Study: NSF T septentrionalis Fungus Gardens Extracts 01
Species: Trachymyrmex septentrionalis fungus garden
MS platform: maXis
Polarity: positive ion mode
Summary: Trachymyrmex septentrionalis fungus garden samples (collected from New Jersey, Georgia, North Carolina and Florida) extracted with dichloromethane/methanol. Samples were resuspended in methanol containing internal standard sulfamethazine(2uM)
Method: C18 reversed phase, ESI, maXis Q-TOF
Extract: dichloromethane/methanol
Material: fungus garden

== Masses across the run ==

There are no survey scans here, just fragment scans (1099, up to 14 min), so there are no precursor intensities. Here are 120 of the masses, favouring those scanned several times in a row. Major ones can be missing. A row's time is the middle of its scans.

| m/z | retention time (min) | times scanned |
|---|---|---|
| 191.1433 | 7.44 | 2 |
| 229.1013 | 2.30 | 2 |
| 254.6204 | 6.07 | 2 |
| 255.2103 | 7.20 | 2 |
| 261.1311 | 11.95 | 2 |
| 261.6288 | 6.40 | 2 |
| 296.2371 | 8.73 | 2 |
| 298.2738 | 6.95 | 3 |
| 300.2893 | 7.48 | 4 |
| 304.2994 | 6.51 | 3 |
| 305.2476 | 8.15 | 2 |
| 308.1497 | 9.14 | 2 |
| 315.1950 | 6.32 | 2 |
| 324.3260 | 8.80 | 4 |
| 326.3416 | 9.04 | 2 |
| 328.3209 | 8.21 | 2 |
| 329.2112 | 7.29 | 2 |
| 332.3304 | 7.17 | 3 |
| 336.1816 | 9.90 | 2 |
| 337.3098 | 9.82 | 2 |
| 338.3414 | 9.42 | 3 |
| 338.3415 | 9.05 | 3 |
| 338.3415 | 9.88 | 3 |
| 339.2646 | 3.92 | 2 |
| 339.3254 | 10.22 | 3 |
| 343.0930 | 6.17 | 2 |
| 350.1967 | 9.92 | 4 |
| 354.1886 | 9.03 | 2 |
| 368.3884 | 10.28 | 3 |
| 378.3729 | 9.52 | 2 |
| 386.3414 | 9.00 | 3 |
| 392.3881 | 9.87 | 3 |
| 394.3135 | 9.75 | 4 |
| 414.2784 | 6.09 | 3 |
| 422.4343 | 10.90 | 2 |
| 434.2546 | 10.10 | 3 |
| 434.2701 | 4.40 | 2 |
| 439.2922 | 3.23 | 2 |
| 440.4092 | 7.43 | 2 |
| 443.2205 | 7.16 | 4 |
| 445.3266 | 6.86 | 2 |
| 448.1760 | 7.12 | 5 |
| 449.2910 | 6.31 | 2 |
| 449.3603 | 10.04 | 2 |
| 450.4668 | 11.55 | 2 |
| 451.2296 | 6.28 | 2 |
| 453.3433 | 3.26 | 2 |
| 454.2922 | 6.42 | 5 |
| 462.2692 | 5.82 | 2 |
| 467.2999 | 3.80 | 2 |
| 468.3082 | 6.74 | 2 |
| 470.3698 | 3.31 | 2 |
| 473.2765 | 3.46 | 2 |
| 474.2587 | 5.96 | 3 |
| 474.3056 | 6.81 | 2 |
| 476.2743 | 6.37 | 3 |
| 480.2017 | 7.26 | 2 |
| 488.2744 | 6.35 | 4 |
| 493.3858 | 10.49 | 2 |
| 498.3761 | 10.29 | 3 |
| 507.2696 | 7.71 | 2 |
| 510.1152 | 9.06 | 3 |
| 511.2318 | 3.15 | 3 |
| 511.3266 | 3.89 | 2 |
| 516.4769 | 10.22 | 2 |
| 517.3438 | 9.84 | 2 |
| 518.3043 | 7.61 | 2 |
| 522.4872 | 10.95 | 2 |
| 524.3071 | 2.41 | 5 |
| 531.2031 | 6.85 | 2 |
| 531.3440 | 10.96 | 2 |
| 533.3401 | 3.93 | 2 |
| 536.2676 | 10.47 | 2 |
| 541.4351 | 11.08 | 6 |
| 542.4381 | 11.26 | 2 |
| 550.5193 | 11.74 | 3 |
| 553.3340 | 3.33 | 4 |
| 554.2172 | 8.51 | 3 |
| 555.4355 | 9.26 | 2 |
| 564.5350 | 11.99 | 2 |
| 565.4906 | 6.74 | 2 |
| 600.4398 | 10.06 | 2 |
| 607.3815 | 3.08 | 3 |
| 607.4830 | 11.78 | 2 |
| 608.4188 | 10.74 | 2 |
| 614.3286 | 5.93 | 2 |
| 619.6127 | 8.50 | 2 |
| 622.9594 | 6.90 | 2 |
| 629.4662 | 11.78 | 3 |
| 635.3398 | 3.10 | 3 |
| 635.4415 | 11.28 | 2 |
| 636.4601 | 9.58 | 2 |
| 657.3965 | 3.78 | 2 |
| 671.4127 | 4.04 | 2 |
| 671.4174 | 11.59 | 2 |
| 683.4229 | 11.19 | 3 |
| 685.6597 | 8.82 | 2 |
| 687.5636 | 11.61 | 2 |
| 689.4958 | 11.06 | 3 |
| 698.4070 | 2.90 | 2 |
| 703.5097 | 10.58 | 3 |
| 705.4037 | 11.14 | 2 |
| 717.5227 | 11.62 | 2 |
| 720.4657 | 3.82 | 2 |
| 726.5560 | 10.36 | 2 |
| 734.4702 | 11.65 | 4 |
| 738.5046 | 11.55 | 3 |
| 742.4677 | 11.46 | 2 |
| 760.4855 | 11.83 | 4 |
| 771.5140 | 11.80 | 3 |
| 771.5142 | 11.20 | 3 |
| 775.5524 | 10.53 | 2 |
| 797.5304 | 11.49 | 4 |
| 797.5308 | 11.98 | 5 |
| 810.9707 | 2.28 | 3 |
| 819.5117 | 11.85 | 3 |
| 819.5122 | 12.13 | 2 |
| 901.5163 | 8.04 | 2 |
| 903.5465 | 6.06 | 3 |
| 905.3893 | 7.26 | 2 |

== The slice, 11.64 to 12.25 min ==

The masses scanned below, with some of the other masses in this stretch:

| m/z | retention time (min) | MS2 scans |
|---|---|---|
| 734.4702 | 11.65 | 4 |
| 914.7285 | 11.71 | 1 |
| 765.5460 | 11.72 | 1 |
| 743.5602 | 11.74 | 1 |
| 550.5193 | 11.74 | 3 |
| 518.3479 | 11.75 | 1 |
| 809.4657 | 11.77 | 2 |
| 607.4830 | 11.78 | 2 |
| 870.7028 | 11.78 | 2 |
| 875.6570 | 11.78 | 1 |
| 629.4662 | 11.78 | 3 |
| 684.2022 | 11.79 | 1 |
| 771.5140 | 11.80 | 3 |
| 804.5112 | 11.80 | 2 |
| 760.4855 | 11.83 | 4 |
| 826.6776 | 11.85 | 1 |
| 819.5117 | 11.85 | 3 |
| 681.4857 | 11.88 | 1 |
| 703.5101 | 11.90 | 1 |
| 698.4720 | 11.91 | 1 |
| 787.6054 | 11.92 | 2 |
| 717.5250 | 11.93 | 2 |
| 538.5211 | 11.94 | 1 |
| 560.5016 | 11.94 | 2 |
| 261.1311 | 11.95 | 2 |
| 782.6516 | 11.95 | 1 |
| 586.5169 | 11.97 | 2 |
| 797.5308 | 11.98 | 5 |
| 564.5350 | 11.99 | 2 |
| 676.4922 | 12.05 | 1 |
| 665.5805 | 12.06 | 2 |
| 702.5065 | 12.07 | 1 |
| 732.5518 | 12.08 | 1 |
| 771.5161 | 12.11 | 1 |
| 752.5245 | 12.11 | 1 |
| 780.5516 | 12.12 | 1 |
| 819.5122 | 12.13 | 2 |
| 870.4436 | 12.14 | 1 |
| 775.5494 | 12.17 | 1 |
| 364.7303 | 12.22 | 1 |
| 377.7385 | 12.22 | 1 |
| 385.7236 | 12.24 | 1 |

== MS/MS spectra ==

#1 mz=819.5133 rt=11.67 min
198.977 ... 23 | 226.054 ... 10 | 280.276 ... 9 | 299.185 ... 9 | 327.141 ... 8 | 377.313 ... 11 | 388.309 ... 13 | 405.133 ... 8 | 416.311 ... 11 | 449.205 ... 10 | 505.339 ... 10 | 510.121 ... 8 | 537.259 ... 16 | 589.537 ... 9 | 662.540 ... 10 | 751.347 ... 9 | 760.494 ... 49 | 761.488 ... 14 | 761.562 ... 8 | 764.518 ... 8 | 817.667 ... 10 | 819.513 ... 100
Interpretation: Tentative composition C44H77NaO10P+.

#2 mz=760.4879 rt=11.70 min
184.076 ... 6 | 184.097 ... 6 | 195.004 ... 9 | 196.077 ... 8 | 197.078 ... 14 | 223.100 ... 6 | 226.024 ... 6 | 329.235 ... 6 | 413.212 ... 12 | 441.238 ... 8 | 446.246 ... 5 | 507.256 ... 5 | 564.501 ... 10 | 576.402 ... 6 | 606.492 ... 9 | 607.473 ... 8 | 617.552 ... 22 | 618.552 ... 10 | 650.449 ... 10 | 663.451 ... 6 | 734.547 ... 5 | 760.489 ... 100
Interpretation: Tentative composition C41H72NNaO8P+.
Peak formulas, by exact mass: m/z 760.489 C41H72NNaO8P+ (precursor); m/z 650.449 C35H66NNaO6P+; m/z 607.473 C40H63O4+; m/z 446.246 C25H37NO4P+; m/z 413.212 C28H29O3+; m/z 329.235 C21H31NO2+•; m/z 226.024 C7H10NNaO4P+; m/z 223.100 C15H13NO+•; m/z 197.078 C8H14NaO4+; m/z 184.097 C9H14NO3+; m/z 184.076 C12H10NO+

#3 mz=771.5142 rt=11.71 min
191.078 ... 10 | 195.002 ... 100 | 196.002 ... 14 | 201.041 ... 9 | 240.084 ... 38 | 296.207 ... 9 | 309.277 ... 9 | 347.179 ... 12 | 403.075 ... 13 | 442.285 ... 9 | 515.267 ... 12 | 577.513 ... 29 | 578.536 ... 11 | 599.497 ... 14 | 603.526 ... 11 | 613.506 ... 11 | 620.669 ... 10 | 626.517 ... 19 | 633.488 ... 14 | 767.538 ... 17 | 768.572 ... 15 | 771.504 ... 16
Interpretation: The ion is C40H77NaO10P+.

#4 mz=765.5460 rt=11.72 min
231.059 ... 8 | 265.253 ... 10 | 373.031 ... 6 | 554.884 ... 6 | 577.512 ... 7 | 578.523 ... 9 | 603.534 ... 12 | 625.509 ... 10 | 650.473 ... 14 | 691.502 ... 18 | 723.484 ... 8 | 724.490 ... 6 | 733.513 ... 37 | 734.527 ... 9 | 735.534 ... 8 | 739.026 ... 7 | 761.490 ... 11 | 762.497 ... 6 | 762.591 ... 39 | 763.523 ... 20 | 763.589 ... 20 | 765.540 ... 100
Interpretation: Neutral losses: CH2O to 735.534. No confident formula. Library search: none.

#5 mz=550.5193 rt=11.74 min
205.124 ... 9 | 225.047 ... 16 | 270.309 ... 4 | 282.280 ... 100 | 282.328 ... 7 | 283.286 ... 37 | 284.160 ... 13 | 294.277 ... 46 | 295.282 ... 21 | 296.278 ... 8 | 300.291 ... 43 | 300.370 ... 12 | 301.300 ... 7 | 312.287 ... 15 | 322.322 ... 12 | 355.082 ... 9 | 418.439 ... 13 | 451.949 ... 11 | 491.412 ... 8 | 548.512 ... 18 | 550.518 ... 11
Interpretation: The ion is C35H68NO3+. A better scan would help confirm this.

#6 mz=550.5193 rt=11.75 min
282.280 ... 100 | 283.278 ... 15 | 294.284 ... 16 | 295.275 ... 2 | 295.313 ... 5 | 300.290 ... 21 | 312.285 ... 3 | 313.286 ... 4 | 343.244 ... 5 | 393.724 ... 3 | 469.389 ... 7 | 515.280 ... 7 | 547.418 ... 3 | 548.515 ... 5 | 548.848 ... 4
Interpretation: Tentative composition C35H68NO3+.
Peak formulas, by exact mass: m/z 300.290 C18H38NO2+; m/z 282.280 C18H36NO+

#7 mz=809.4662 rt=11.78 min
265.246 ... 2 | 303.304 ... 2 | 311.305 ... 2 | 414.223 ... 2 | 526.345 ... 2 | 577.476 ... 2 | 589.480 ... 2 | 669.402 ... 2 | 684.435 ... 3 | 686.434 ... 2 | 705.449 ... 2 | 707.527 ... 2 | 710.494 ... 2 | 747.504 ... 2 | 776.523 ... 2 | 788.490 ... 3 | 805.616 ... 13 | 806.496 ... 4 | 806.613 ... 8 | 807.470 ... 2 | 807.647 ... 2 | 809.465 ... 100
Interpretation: Tentative composition C41H70NaO14+. A better scan would help confirm this.

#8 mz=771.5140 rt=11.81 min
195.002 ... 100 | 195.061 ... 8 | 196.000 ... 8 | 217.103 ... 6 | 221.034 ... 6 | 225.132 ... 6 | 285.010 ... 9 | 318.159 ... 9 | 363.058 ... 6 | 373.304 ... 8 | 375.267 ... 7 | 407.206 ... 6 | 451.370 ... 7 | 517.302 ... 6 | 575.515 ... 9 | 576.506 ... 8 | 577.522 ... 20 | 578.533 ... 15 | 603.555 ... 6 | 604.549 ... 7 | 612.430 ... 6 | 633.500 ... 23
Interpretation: Tentative composition C40H77NaO10P+.
Peak formulas, by exact mass: m/z 603.555 C36H75O6+; m/z 407.206 C22H31O7+; m/z 195.002 C3H9NaO6P+

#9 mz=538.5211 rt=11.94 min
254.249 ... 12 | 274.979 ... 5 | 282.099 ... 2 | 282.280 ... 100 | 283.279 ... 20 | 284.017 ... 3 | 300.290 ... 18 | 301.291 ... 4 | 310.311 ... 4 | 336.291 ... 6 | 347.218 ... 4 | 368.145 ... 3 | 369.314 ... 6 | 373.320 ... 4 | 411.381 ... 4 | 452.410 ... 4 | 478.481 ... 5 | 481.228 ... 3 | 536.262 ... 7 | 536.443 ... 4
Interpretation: Probably Cer 34:1;O2, C34H67NO3, as [M+H]+. A better scan would help confirm this.
Peak formulas, by exact mass: m/z 452.410 C28H54NO3+; m/z 300.290 C18H38NO2+; m/z 282.280 C18H36NO+

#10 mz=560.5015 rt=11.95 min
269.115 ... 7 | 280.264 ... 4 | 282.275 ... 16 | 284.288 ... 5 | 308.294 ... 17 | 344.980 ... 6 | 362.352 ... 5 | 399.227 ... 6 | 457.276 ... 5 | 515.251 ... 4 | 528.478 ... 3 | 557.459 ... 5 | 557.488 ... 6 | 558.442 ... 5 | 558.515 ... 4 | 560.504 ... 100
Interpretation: Comes out with scan 9, and the two masses fit one molecule, C34H67NO3, as [M+H]+ there and [M+Na]+ here. The ion is then C34H67NNaO3+.

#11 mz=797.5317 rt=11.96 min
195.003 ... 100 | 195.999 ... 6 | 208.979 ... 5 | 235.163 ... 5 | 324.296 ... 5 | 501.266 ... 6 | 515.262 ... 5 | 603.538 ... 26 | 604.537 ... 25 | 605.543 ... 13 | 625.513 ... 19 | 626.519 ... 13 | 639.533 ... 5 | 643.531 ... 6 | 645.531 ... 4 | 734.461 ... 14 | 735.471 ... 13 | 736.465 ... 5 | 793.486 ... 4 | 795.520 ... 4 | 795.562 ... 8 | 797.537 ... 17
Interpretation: Ion C42H79NaO10P+, likely [M+Na]+ of C42H79O10P; structure open. Class: Glycerophospholipids.
Peak formulas, by exact mass: m/z 797.537 C42H79NaO10P+ (precursor); m/z 643.531 C41H71O5+; m/z 195.003 C3H9NaO6P+

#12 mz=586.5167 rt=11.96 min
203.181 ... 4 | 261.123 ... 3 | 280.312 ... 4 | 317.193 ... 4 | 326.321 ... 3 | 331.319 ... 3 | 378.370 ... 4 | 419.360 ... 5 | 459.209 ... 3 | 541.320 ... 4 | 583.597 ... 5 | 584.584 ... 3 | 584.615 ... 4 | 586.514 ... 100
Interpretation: The ion is C36H69NNaO3+. Another ion of the same compound would help confirm this.

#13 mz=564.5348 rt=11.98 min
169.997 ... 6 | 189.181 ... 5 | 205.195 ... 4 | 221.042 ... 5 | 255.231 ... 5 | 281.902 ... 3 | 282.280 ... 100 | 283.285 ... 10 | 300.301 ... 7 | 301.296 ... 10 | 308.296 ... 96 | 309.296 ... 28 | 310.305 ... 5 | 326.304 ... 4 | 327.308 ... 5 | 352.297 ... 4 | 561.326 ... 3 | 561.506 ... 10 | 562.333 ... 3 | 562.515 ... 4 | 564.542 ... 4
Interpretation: Ion C36H70NO3+, likely [M+H]+ of C36H69NO3; structure open.

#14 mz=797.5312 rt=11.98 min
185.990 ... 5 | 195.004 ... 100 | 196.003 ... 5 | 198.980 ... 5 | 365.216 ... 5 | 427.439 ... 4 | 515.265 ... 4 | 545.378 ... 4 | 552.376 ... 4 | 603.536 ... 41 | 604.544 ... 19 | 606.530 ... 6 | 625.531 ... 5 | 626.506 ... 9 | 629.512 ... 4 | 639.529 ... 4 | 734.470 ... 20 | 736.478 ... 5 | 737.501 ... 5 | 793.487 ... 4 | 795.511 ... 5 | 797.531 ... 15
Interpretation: Ion C42H79NaO10P+, likely [M+Na]+ of C42H79O10P; structure open. Class: Glycerophospholipids.
Peak formulas, by exact mass: m/z 797.531 C42H79NaO10P+ (precursor); m/z 604.544 C39H72O4+•; m/z 603.536 C39H71O4+

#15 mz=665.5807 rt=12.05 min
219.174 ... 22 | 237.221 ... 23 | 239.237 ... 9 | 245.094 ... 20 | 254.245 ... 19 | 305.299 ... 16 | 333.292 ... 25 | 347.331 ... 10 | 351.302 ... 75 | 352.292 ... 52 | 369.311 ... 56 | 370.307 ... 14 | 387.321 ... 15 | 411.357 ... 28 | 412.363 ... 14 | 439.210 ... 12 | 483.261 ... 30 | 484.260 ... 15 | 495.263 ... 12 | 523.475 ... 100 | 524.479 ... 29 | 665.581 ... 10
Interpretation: Tentative composition C40H77N2O5+. A better scan would help confirm this.

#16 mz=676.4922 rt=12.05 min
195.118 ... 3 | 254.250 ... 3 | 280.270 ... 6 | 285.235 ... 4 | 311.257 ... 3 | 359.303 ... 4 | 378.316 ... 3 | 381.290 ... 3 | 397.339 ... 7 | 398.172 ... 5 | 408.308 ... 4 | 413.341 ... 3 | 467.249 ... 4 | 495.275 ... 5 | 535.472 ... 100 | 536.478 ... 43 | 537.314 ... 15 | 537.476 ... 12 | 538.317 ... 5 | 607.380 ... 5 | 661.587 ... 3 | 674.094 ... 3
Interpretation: [M+H]+ of PE 31:1, C36H70NO8P (rule-based lipid annotation).
Peak formulas, by exact mass: m/z 535.472 C34H63O4+

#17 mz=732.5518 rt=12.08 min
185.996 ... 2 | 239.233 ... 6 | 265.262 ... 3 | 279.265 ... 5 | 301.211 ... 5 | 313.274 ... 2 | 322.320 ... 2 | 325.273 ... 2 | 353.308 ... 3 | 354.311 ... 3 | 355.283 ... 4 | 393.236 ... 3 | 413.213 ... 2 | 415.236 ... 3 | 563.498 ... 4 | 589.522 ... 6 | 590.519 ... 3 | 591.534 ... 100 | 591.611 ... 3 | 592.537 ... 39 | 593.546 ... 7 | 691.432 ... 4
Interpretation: Lipid: PE 35:1 (C40H78NO8P, [M+H]+).
Peak formulas, by exact mass: m/z 591.534 C38H71O4+; m/z 355.283 C21H39O4+

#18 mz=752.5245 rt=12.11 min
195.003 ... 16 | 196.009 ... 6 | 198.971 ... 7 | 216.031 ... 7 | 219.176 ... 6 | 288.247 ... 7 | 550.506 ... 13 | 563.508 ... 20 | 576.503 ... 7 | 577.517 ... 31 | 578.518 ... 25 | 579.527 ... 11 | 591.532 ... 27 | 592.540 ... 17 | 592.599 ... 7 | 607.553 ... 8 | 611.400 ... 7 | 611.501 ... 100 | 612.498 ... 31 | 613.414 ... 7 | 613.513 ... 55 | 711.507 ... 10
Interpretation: Lipid: PE 37:5 (C42H74NO8P, [M+H]+).
Peak formulas, by exact mass: m/z 591.532 C38H71O4+; m/z 577.517 C37H69O4+; m/z 563.508 C39H65NO+•

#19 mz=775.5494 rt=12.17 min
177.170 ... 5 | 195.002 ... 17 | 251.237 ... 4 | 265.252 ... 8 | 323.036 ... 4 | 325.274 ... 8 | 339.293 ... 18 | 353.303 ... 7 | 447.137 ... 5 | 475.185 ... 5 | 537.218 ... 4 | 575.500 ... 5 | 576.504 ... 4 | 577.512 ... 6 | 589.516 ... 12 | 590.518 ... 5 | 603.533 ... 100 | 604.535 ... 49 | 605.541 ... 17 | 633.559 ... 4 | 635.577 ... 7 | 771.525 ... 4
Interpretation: Ion C42H80O10P+, likely [M+H]+ of C42H79O10P; structure open. Class: Glycerophospholipids.
Peak formulas, by exact mass: m/z 603.533 C39H71O4+; m/z 589.516 C38H69O4+; m/z 325.274 C20H37O3+; m/z 265.252 C18H33O+

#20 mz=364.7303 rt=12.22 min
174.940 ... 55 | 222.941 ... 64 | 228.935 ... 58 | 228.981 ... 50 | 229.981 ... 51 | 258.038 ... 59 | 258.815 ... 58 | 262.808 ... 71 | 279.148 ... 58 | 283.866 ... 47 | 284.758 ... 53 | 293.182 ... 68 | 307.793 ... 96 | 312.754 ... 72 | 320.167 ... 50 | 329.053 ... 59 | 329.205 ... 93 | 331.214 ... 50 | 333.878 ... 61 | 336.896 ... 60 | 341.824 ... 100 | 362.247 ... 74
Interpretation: Likely inorganic or metal-containing ion.

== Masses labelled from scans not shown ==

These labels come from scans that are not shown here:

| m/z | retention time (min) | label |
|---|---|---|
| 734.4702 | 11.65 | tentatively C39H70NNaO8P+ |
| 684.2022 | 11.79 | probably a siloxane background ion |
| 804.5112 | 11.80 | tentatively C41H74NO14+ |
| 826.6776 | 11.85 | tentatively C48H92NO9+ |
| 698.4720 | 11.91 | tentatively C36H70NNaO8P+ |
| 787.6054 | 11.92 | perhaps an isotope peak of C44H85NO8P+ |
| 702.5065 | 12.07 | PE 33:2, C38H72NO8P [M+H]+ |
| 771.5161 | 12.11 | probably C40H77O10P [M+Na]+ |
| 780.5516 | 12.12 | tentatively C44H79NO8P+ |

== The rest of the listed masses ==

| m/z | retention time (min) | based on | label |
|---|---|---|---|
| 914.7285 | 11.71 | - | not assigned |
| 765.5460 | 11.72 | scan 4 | not assigned |
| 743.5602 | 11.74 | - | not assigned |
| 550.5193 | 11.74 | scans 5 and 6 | probably C35H68NO3+ |
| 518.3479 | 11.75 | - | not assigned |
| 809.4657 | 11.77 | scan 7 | tentatively C41H70NaO14+ |
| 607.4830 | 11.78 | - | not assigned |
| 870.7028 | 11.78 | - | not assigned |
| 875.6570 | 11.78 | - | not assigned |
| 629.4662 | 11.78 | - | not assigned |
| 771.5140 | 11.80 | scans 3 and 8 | probably C40H77NaO10P+ |
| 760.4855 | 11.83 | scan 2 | tentatively C41H72NNaO8P+ |
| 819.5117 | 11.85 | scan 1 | tentatively C44H77NaO10P+ |
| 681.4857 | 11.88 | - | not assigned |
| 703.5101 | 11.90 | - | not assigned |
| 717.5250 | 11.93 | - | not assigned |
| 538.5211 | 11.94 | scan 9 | likely Cer 34:1;O2, C34H67NO3 [M+H]+ |
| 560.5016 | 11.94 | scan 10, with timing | probably [M+Na]+ of the molecule that gives 538.5211 (likely Cer 34:1;O2) |
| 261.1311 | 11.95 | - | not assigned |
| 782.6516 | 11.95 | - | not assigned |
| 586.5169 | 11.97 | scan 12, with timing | probably [M+Na]+ of the molecule that gives 564.5350 (C36H69NO3) |
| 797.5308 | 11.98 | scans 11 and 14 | probably C42H79O10P [M+Na]+ |
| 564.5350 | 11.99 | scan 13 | probably C36H69NO3 [M+H]+ |
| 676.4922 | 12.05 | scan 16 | PE 31:1, C36H70NO8P [M+H]+ |
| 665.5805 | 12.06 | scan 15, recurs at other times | tentatively C40H77N2O5+ (perhaps background, or a peak's tail) |
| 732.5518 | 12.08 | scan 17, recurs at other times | PE 35:1, C40H78NO8P [M+H]+ (perhaps background, or a peak's tail) |
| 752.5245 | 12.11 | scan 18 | PE 37:5, C42H74NO8P [M+H]+ |
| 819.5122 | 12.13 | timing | probably [M+2Na-H]+ of the molecule that gives 775.5494 (C42H79O10P) |
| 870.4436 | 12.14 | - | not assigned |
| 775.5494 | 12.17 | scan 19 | probably C42H79O10P [M+H]+ |
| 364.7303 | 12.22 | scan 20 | probably an inorganic or metal-containing ion |
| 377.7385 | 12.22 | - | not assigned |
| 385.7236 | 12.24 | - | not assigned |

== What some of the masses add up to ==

- At 11.94 min, 2 masses probably come from one molecule, likely Cer 34:1;O2 (C34H67NO3): 538.5211 [M+H]+ and 560.5016 [M+Na]+.
- At 11.99 min, 2 masses probably come from one molecule, C36H69NO3: 564.5350 [M+H]+ and 586.5169 [M+Na]+.
- At 12.17 min, 2 masses probably come from one molecule, C42H79O10P: 775.5494 [M+H]+ and 819.5122 [M+2Na-H]+.